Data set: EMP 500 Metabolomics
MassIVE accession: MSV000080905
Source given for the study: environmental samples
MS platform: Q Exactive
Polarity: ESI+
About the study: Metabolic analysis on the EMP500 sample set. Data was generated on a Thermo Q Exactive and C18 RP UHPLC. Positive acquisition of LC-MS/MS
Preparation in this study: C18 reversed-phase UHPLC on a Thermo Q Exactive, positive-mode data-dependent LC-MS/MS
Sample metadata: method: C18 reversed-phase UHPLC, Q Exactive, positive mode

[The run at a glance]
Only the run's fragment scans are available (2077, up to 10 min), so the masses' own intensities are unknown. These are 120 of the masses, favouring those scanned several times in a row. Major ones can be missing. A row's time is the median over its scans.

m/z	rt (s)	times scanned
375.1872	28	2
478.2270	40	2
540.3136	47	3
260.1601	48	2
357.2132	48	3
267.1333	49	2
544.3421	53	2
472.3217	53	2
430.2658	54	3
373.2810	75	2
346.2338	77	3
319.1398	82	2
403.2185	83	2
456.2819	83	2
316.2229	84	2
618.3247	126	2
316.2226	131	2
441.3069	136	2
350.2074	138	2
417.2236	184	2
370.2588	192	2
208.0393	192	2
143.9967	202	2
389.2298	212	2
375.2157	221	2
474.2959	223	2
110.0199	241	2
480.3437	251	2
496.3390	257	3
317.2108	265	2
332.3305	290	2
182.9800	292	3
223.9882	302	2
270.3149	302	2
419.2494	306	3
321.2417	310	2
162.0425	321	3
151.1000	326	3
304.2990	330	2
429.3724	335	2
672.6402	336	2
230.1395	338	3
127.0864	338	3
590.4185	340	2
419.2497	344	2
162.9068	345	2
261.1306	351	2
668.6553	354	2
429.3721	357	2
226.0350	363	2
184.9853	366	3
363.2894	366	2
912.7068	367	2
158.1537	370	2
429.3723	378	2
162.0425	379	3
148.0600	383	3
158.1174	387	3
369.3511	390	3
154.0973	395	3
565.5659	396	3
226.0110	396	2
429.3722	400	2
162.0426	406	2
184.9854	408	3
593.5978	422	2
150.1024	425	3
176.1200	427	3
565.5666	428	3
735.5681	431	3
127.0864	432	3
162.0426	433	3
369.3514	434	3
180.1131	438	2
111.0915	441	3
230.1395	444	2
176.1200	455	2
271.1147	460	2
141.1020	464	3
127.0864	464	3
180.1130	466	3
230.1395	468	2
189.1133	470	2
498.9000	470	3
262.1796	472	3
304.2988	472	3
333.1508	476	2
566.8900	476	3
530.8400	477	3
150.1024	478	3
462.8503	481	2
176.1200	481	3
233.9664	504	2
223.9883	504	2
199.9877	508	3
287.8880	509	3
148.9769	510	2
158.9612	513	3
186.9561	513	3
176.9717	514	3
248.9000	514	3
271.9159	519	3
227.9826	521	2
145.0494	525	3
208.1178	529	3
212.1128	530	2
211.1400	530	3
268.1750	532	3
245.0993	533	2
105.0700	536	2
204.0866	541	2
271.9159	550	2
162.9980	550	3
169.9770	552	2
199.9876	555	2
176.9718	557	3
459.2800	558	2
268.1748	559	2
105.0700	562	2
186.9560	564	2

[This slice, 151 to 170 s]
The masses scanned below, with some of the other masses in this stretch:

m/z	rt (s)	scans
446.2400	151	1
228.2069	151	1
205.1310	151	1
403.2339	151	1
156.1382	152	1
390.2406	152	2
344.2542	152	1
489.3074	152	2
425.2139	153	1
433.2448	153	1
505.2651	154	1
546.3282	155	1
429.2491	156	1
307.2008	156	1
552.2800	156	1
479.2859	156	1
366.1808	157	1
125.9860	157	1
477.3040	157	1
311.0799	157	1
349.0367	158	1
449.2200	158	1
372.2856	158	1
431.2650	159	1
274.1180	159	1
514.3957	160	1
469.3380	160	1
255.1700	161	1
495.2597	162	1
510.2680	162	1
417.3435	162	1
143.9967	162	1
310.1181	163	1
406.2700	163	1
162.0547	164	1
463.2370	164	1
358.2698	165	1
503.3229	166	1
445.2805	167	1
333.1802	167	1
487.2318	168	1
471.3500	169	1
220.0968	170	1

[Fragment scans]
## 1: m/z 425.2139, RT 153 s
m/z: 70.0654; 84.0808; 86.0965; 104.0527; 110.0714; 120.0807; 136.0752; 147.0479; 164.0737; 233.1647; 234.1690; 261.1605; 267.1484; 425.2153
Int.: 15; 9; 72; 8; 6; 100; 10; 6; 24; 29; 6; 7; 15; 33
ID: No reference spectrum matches. No formula scored well. Low-mass fragments fit 120.0807 C8H10N+, 110.0714 C5H8N3+, 86.0965 C5H12N+, 84.0808 C5H10N+, 70.0654 C4H8N+. Commonly read as 120.0807 (phenylalanine immonium), 70.0654 (proline immonium), though other structures fit.

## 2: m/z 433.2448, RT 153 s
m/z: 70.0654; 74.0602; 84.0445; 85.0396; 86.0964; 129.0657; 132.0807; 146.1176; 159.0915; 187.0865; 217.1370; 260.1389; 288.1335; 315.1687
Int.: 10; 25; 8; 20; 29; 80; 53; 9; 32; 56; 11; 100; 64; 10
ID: Best ion formula, uncertain: C22H33N4O5+.
Ranked candidates for C22H32N4O5 [M+H]+: COC(=O)C(CC(C)C)NC(=O)C(Cc1c[nH]c2ccccc12)NC(=O)C(N)C(C)O (in silico) 0.09; CCC(C)C(NC(=O)C(Cc1c[nH]c2ccccc12)NC(=O)C(N)C(C)O)C(=O)OC (in silico) 0.04; not listed 0.87
Assigned peaks: 70.0654 C4H8N+; 74.0602 C3H8NO+; 84.0445 C4H6NO+; 85.0396 C3H5N2O+; 86.0964 C5H12N+; 129.0657 C5H9N2O2+; 132.0807 C9H10N+; 146.1176 C7H16NO2+; 159.0915 C10H11N2+; 187.0865 C11H11N2O+; 260.1389 C14H18N3O2+; 288.1335 C15H18N3O3+

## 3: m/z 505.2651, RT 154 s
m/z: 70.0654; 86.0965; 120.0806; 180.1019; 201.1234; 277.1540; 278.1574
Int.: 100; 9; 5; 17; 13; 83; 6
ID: Likely formula C25H36N4O7 ([M+H]+, ion C25H37N4O7+).
Ranked candidates for C25H36N4O7 [M+H]+: CC(C)C(NC(=O)C(O)C(N)Cc1ccccc1)C(=O)N1CCCC1C(=O)N1CC(O)CC1C(=O)O 0.30; CCCC(NC(=O)C(O)C(N)Cc1ccccc1)C(=O)N1CCCC1C(=O)N1CC(O)CC1C(=O)O 0.10; not listed 0.60
Assigned peaks: 70.0654 C4H8N+; 86.0965 C5H12N+; 120.0806 C8H10N+; 180.1019 C10H14NO2+; 201.1234 C9H17N2O3+; 277.1540 C15H21N2O3+

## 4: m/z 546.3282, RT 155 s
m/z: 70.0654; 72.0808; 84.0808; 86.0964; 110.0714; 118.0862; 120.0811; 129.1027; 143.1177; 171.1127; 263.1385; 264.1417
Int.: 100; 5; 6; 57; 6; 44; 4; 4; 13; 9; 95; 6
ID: Likely formula C28H43N5O6 ([M+H]+, ion C28H44N5O6+). Likely class: Polypeptides.
Assigned peaks: 70.0654 C4H8N+; 72.0808 C4H10N+; 84.0808 C5H10N+; 86.0964 C5H12N+; 110.0714 C5H8N3+; 118.0862 C5H12NO2+; 120.0811 C8H10N+; 129.1027 C6H13N2O+; 143.1177 C7H15N2O+; 171.1127 C8H15N2O2+; 263.1385 C14H19N2O3+

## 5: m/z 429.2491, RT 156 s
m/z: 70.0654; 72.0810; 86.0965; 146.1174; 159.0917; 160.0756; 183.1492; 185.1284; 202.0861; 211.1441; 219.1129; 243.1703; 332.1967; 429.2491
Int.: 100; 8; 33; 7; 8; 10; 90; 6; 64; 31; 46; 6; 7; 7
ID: Likely formula C23H32N4O4 ([M+H]+, ion C23H33N4O4+).
Ranked candidates for C23H32N4O4 [M+H]+: CCC(C)C(NC(=O)C1CCCN1)C(=O)NC(Cc1c[nH]c2ccccc12)C(=O)OC (in silico) 0.20; COC(=O)C(Cc1c[nH]c2ccccc12)NC(=O)C(CC(C)C)NC(=O)C1CCCN1 (in silico) 0.05; not listed 0.75
Assigned peaks: 70.0654 C4H8N+; 72.0810 C4H10N+; 86.0965 C5H12N+; 146.1174 C7H16NO2+; 159.0917 C10H11N2+; 160.0756 C10H10NO+; 183.1492 C10H19N2O+; 185.1284 C9H17N2O2+; 202.0861 C12H12NO2+; 211.1441 C11H19N2O2+; 219.1129 C12H15N2O2+; 243.1703 C12H23N2O3+; 332.1967 C18H26N3O3+ (C5H7NO lost); 429.2491 C23H33N4O4+ precursor

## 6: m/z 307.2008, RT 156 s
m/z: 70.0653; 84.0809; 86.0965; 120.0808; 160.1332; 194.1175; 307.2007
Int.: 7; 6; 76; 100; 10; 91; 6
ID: Best ion formula, uncertain: C17H27N2O3+. This ion alone may not settle the call.
Assigned peaks: 70.0653 C4H8N+; 84.0809 C5H10N+; 86.0965 C5H12N+; 120.0808 C8H10N+; 160.1332 C8H18NO2+; 194.1175 C11H16NO2+; 307.2007 C17H27N2O3+ precursor

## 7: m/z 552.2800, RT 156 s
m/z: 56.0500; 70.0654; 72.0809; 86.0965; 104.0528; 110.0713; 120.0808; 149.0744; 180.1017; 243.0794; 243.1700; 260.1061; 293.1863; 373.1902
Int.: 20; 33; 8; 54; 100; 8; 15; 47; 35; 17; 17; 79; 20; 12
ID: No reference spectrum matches. No formula scored well. Low-mass fragments fit 120.0808 C8H10N+, 110.0713 C5H8N3+, 86.0965 C5H12N+, 72.0809 C4H10N+, 70.0654 C4H8N+, 56.0500 C3H6N+. Commonly read as 120.0808 (phenylalanine immonium), 86.0965 (leucine or isoleucine immonium), 70.0654 (proline immonium), though other structures fit.

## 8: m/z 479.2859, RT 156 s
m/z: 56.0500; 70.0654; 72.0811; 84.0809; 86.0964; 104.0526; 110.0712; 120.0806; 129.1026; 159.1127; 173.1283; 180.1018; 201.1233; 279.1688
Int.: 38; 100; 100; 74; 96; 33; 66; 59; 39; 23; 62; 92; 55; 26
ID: Best ion formula, uncertain: C24H39N4O6+. This spectrum alone may not be enough to confirm it.
Assigned peaks: 56.0500 C3H6N+; 70.0654 C4H8N+; 72.0811 C4H10N+; 84.0809 C5H10N+; 86.0964 C5H12N+; 110.0712 C5H8N3+; 120.0806 C8H10N+; 129.1026 C6H13N2O+; 159.1127 C7H15N2O2+; 173.1283 C8H17N2O2+; 180.1018 C10H14NO2+; 201.1233 C9H17N2O3+

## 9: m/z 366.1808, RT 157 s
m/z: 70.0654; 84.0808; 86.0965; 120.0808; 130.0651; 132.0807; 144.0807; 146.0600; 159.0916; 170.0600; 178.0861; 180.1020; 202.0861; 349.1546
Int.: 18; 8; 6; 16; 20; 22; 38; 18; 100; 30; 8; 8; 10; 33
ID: Level 3: related to the [M+H]+ ion of Trp-Phe, NC(Cc1c[nH]c2ccccc12)C(=O)NC(Cc1ccccc1)C(=O)O, with +CH2 (+14.0157 Da). Formula C21H23N3O3, [M+H]+. Probably one more CH2 (methylated form or homolog); the site is not known. Treat the relationship as a lead only.
Assigned peaks: 120.0808 C8H10N+; 130.0651 C9H8N+; 132.0807 C9H10N+; 144.0807 C10H10N+; 146.0600 C9H8NO+; 159.0916 C10H11N2+; 170.0600 C11H8NO+; 180.1020 C10H14NO2+; 202.0861 C12H12NO2+; 349.1546 C21H21N2O3+ (NH3 lost)

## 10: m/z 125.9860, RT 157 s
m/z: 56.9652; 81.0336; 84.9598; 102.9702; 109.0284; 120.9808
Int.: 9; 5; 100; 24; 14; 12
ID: Reads as calcium adduct ion (CaC3H4NO2+).

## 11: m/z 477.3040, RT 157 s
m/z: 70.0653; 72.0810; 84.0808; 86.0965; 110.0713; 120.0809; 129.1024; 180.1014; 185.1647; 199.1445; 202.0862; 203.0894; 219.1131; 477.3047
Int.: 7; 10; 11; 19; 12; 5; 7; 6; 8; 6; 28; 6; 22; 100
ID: Best ion formula, uncertain: C25H41N4O5+. A better scan would help confirm this.
Assigned peaks: 70.0653 C4H8N+; 72.0810 C4H10N+; 84.0808 C5H10N+; 86.0965 C5H12N+; 110.0713 C5H8N3+; 120.0809 C8H10N+; 129.1024 C6H13N2O+; 180.1014 C10H14NO2+; 185.1647 C10H21N2O+; 199.1445 C10H19N2O2+; 202.0862 C12H12NO2+; 219.1131 C12H15N2O2+; 477.3047 C25H41N4O5+ precursor

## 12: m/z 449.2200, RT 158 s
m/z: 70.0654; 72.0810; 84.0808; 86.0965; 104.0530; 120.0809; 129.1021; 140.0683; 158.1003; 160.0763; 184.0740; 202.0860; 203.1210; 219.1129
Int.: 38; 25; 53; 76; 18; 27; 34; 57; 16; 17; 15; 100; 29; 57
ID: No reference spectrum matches. No formula scored well. Low-mass fragments fit 129.1021 C6H13N2O+, 120.0809 C8H10N+, 86.0965 C5H12N+, 84.0808 C5H10N+, 72.0810 C4H10N+, 70.0654 C4H8N+. Commonly read as 120.0809 (phenylalanine immonium), 84.0808 (lysine or pipecolate immonium), 70.0654 (proline immonium), though other structures fit.

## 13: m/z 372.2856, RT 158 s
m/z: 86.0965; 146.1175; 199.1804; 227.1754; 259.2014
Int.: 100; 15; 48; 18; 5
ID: Likely formula C19H37N3O4 ([M+H]+, ion C19H38N3O4+).
Assigned peaks: 86.0965 C5H12N+; 146.1175 C7H16NO2+; 199.1804 C11H23N2O+; 227.1754 C12H23N2O2+; 259.2014 C13H27N2O3+

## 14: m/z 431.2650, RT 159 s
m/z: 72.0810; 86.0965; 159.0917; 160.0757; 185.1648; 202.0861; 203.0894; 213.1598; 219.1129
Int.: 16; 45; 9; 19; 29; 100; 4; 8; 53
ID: Likely formula C23H34N4O4 ([M+H]+, ion C23H35N4O4+).
Ranked candidates for C23H34N4O4 [M+H]+: COC(=O)C(Cc1c[nH]c2ccccc12)NC(=O)C(CC(C)C)NC(=O)C(N)C(C)C 0.23; COC(=O)C(Cc1c[nH]c2ccccc12)NC(=O)C(NC(=O)C(N)CC(C)C)C(C)C (in silico) 0.09; not listed 0.68
Assigned peaks: 72.0810 C4H10N+; 86.0965 C5H12N+; 159.0917 C10H11N2+; 160.0757 C10H10NO+; 185.1648 C10H21N2O+; 202.0861 C12H12NO2+; 213.1598 C11H21N2O2+; 219.1129 C12H15N2O2+

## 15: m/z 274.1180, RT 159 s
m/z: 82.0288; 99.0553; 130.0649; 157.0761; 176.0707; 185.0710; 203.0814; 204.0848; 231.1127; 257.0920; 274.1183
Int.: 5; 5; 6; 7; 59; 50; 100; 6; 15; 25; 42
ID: Composition C14H16N3O3+; not identified further.
Assigned peaks: 82.0288 C4H4NO+; 99.0553 C4H7N2O+; 130.0649 C9H8N+; 157.0761 C10H9N2+; 176.0707 C10H10NO2+ (C4H6N2O lost); 185.0710 C11H9N2O+ (C3H7NO2 lost); 203.0814 C11H11N2O2+ (C3H5NO lost); 231.1127 C13H15N2O2+ (HNCO lost); 257.0920 C14H13N2O3+ (NH3 lost); 274.1183 C14H16N3O3+ precursor

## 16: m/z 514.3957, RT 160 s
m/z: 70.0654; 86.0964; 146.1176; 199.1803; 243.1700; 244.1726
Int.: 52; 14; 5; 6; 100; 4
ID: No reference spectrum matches. No formula scored well. Low-mass fragments fit 86.0964 C5H12N+, 70.0654 C4H8N+. Commonly read as 70.0654 (proline immonium), though other structures fit.

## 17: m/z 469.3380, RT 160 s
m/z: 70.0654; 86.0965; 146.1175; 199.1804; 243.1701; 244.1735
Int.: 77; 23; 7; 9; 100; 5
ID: Composition C24H45N4O5+; not identified further.
Assigned peaks: 70.0654 C4H8N+; 86.0965 C5H12N+; 146.1175 C7H16NO2+; 199.1804 C11H23N2O+; 243.1701 C12H23N2O3+

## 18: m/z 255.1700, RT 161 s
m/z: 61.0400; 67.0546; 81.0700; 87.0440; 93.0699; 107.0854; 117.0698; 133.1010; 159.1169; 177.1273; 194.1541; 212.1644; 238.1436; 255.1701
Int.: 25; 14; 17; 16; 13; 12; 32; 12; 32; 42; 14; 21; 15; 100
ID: Best ion formula, uncertain: C13H23N2O3+.
Assigned peaks: 67.0546 C5H7+; 81.0700 C6H9+; 87.0440 C4H7O2+; 93.0699 C7H9+; 107.0854 C8H11+; 117.0698 C9H9+; 133.1010 C10H13+; 159.1169 C12H15+; 177.1273 C12H17O+ (CH6N2O2 lost); 194.1541 C12H20NO+ (CH3NO2 lost); 212.1644 C12H22NO2+ (HNCO lost); 238.1436 C13H20NO3+ (NH3 lost); 255.1701 C13H23N2O3+ precursor

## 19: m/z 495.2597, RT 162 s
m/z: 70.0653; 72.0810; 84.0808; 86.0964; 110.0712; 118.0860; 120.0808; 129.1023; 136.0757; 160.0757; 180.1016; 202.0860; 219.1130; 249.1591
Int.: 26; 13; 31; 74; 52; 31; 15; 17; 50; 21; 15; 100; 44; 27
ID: Best ion formula, uncertain: C27H35N4O5+.
Assigned peaks: 70.0653 C4H8N+; 72.0810 C4H10N+; 84.0808 C5H10N+; 86.0964 C5H12N+; 110.0712 C5H8N3+; 118.0860 C5H12NO2+; 120.0808 C8H10N+; 129.1023 C6H13N2O+; 136.0757 C8H10NO+; 160.0757 C10H10NO+; 180.1016 C10H14NO2+; 202.0860 C12H12NO2+; 219.1130 C12H15N2O2+; 249.1591 C14H21N2O2+

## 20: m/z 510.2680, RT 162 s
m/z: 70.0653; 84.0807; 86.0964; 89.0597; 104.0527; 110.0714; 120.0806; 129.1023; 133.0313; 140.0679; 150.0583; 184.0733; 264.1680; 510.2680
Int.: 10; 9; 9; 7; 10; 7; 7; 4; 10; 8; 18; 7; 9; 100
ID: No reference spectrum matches. No formula scored well. Low-mass fragments fit 129.1023 C6H13N2O+, 120.0806 C8H10N+, 110.0714 C5H8N3+, 89.0597 C4H9O2+, 86.0964 C5H12N+, 84.0807 C5H10N+, 70.0653 C4H8N+. Commonly read as 120.0806 (phenylalanine immonium), 110.0714 (histidine immonium), 89.0597 (polyethylene glycol unit), though other structures fit.

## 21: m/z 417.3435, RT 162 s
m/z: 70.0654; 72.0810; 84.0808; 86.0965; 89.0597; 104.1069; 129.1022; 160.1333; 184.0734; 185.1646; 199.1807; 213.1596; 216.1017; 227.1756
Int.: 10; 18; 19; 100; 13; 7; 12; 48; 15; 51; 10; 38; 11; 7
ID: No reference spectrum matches. No formula scored well. Low-mass fragments fit 160.1333 C8H18NO2+, 129.1022 C6H13N2O+, 104.1069 C5H14NO+, 89.0597 C4H9O2+, 86.0965 C5H12N+, 84.0808 C5H10N+, 72.0810 C4H10N+, 70.0654 C4H8N+. Commonly read as 84.0808 (lysine or pipecolate immonium), though other structures fit.

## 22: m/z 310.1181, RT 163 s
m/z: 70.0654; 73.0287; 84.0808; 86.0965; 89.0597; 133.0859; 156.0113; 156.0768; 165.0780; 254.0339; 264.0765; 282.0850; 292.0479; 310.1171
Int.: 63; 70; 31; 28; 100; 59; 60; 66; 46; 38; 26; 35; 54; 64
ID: Best ion formula, uncertain: C17H16N3O3+.
Assigned peaks: 70.0654 C4H8N+; 73.0287 C3H5O2+; 84.0808 C5H10N+; 156.0768 C6H10N3O2+; 165.0780 C9H11NO2+•; 264.0765 C15H10N3O2+ (C2H6O lost); 310.1171 C17H16N3O3+ precursor

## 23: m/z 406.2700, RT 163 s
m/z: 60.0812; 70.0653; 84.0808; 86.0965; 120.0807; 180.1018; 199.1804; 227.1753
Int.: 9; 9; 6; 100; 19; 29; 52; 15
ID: Likely formula C22H35N3O4 ([M+H]+, ion C22H36N3O4+).
Ranked candidates for C22H35N3O4 [M+H]+: COC(=O)C(Cc1ccccc1)NC(=O)C(CC(C)C)NC(=O)C(N)CC(C)C (in silico) 0.19; not listed 0.81
Assigned peaks: 60.0812 C3H10N+; 70.0653 C4H8N+; 84.0808 C5H10N+; 86.0965 C5H12N+; 120.0807 C8H10N+; 180.1018 C10H14NO2+; 199.1804 C11H23N2O+; 227.1753 C12H23N2O2+

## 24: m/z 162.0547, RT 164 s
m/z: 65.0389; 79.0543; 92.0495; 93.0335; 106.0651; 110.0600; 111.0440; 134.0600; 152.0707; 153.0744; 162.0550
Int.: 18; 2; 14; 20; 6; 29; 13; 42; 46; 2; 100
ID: Composition C9H8NO2+; not identified further.
Assigned peaks: 65.0389 C5H5+ (C4H3NO2 lost); 79.0543 C6H7+ (C3HNO2 lost); 92.0495 C6H6N+ (C3H2O2 lost); 93.0335 C6H5O+ (C3H3NO lost); 106.0651 C7H8N+ (C2O2 lost); 134.0600 C8H8NO+ (CO lost); 162.0550 C9H8NO2+ precursor

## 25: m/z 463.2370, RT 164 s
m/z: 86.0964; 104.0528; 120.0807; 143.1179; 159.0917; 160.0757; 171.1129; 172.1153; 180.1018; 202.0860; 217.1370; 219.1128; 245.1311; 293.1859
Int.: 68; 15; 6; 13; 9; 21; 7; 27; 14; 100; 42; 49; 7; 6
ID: Likely formula C23H34N4O4S ([M+H]+, ion C23H35N4O4S+).
Ranked candidates for C23H34N4O4S [M+H]+: CCC(C)C(NC(=O)C(N)CCSC)C(=O)NC(Cc1c[nH]c2ccccc12)C(=O)OC (in silico) 0.20; CCC(C)C(N)C(=O)NC(CCSC)C(=O)NC(Cc1c[nH]c2ccccc12)C(=O)OC (in silico) 0.03; not listed 0.77
Assigned peaks: 86.0964 C5H12N+; 104.0528 C4H10NS+; 120.0807 C8H10N+; 143.1179 C7H15N2O+; 159.0917 C10H11N2+; 160.0757 C10H10NO+; 171.1129 C8H15N2O2+; 172.1153 C9H18NS+; 180.1018 C10H14NO2+; 202.0860 C12H12NO2+; 217.1370 C10H21N2OS+; 219.1128 C12H15N2O2+; 245.1311 C11H21N2O2S+; 293.1859 C16H25N2O3+

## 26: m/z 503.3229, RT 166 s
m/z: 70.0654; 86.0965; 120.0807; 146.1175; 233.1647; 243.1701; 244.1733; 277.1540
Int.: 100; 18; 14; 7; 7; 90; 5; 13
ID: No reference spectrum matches. Tentative formulas, best first: C27H43N4O5+ 0.08. Low-mass fragments fit 146.1175 C7H16NO2+, 120.0807 C8H10N+, 86.0965 C5H12N+, 70.0654 C4H8N+. Commonly read as 70.0654 (proline immonium), though other structures fit.

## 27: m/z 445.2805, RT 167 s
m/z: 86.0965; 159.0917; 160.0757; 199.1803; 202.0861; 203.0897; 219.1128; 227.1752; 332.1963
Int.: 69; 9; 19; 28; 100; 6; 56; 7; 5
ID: Likely formula C24H36N4O4 ([M+H]+, ion C24H37N4O4+).
Ranked candidates for C24H36N4O4 [M+H]+: COC(=O)C(Cc1c[nH]c2ccccc12)NC(=O)C(CC(C)C)NC(=O)C(N)CC(C)C (in silico) 0.07; CCC(C)C(N)C(=O)NC(CC(C)C)C(=O)NC(Cc1c[nH]c2ccccc12)C(=O)OC (in silico) 0.04; not listed 0.89
Assigned peaks: 86.0965 C5H12N+; 159.0917 C10H11N2+; 160.0757 C10H10NO+; 199.1803 C11H23N2O+; 202.0861 C12H12NO2+; 219.1128 C12H15N2O2+; 227.1752 C12H23N2O2+; 332.1963 C18H26N3O3+

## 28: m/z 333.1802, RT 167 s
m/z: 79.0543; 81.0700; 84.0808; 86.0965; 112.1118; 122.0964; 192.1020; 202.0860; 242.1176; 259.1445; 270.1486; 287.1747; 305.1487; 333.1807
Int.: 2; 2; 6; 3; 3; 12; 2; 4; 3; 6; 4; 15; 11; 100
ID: Likely formula C18H24N2O4 ([M+H]+, ion C18H25N2O4+).
Assigned peaks: 79.0543 C6H7+; 81.0700 C6H9+; 84.0808 C5H10N+; 86.0965 C5H12N+; 112.1118 C7H14N+; 122.0964 C8H12N+; 192.1020 C11H14NO2+; 202.0860 C12H12NO2+; 242.1176 C15H16NO2+ (C3H9NO2 lost); 259.1445 C15H19N2O2+ (C3H6O2 lost); 270.1486 C17H20NO2+ (CH5NO2 lost); 287.1747 C17H23N2O2+ (CH2O2 lost); 305.1487 C16H21N2O4+ (C2H4 lost); 333.1807 C18H25N2O4+ precursor

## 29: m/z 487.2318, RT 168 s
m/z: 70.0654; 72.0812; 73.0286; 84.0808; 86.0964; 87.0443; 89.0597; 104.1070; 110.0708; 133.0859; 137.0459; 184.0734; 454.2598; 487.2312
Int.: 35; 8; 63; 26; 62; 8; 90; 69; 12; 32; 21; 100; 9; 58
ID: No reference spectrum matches. No formula scored well. Low-mass fragments fit 137.0459 C5H5N4O+, 133.0859 C6H13O3+, 110.0708 C5H8N3+, 104.1070 C5H14NO+, 89.0597 C4H9O2+, 87.0443 C4H7O2+, 86.0964 C5H12N+, 84.0808 C5H10N+, 73.0286 C3H5O2+, 72.0812 C4H10N+, 70.0654 C4H8N+. Commonly read as 133.0859 (polyethylene glycol unit), 104.1070 (choline), 89.0597 (polyethylene glycol unit), though other structures fit.

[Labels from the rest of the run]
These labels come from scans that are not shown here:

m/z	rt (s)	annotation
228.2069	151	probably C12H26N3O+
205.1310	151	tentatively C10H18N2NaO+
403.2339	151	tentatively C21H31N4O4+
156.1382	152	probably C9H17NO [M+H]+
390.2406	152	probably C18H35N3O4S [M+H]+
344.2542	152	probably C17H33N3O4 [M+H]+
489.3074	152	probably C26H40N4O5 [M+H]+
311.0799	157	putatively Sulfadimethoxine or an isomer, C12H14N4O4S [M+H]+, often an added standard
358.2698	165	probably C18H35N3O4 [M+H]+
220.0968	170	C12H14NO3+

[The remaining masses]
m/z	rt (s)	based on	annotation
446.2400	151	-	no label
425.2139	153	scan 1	no label
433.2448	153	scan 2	tentatively C22H33N4O5+
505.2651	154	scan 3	probably C25H36N4O7 [M+H]+
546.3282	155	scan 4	probably C28H43N5O6 [M+H]+
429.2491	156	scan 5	probably C23H32N4O4 [M+H]+
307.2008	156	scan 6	tentatively C17H27N2O3+
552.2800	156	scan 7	no label
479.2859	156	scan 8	tentatively C24H39N4O6+
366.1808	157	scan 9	probably C21H23N3O3 [M+H]+
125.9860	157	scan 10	probably a calcium adduct ion
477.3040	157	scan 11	tentatively C25H41N4O5+
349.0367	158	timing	probably [M+K]+ of the molecule that gives 311.0799 (putatively Sulfadimethoxine or an isomer), often an added standard
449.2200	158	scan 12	no label
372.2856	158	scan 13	probably C19H37N3O4 [M+H]+
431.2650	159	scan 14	probably C23H34N4O4 [M+H]+
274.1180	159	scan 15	C14H16N3O3+
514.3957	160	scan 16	no label
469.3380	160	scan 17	C24H45N4O5+
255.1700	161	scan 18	tentatively C13H23N2O3+
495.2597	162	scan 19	tentatively C27H35N4O5+
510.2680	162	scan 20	no label
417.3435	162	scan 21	no label
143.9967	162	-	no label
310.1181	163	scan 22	tentatively C17H16N3O3+
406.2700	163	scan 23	probably C22H35N3O4 [M+H]+
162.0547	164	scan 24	C9H8NO2+
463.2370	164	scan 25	probably C23H34N4O4S [M+H]+
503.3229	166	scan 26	no label
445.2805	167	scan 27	probably C24H36N4O4 [M+H]+
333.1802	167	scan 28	probably C18H24N2O4 [M+H]+
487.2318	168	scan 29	no label
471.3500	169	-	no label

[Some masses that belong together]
- At 157 s, 2 masses probably come from one molecule, putatively Sulfadimethoxine or an isomer (C12H14N4O4S), often an added standard: 311.0799 [M+H]+ and 349.0367 [M+K]+.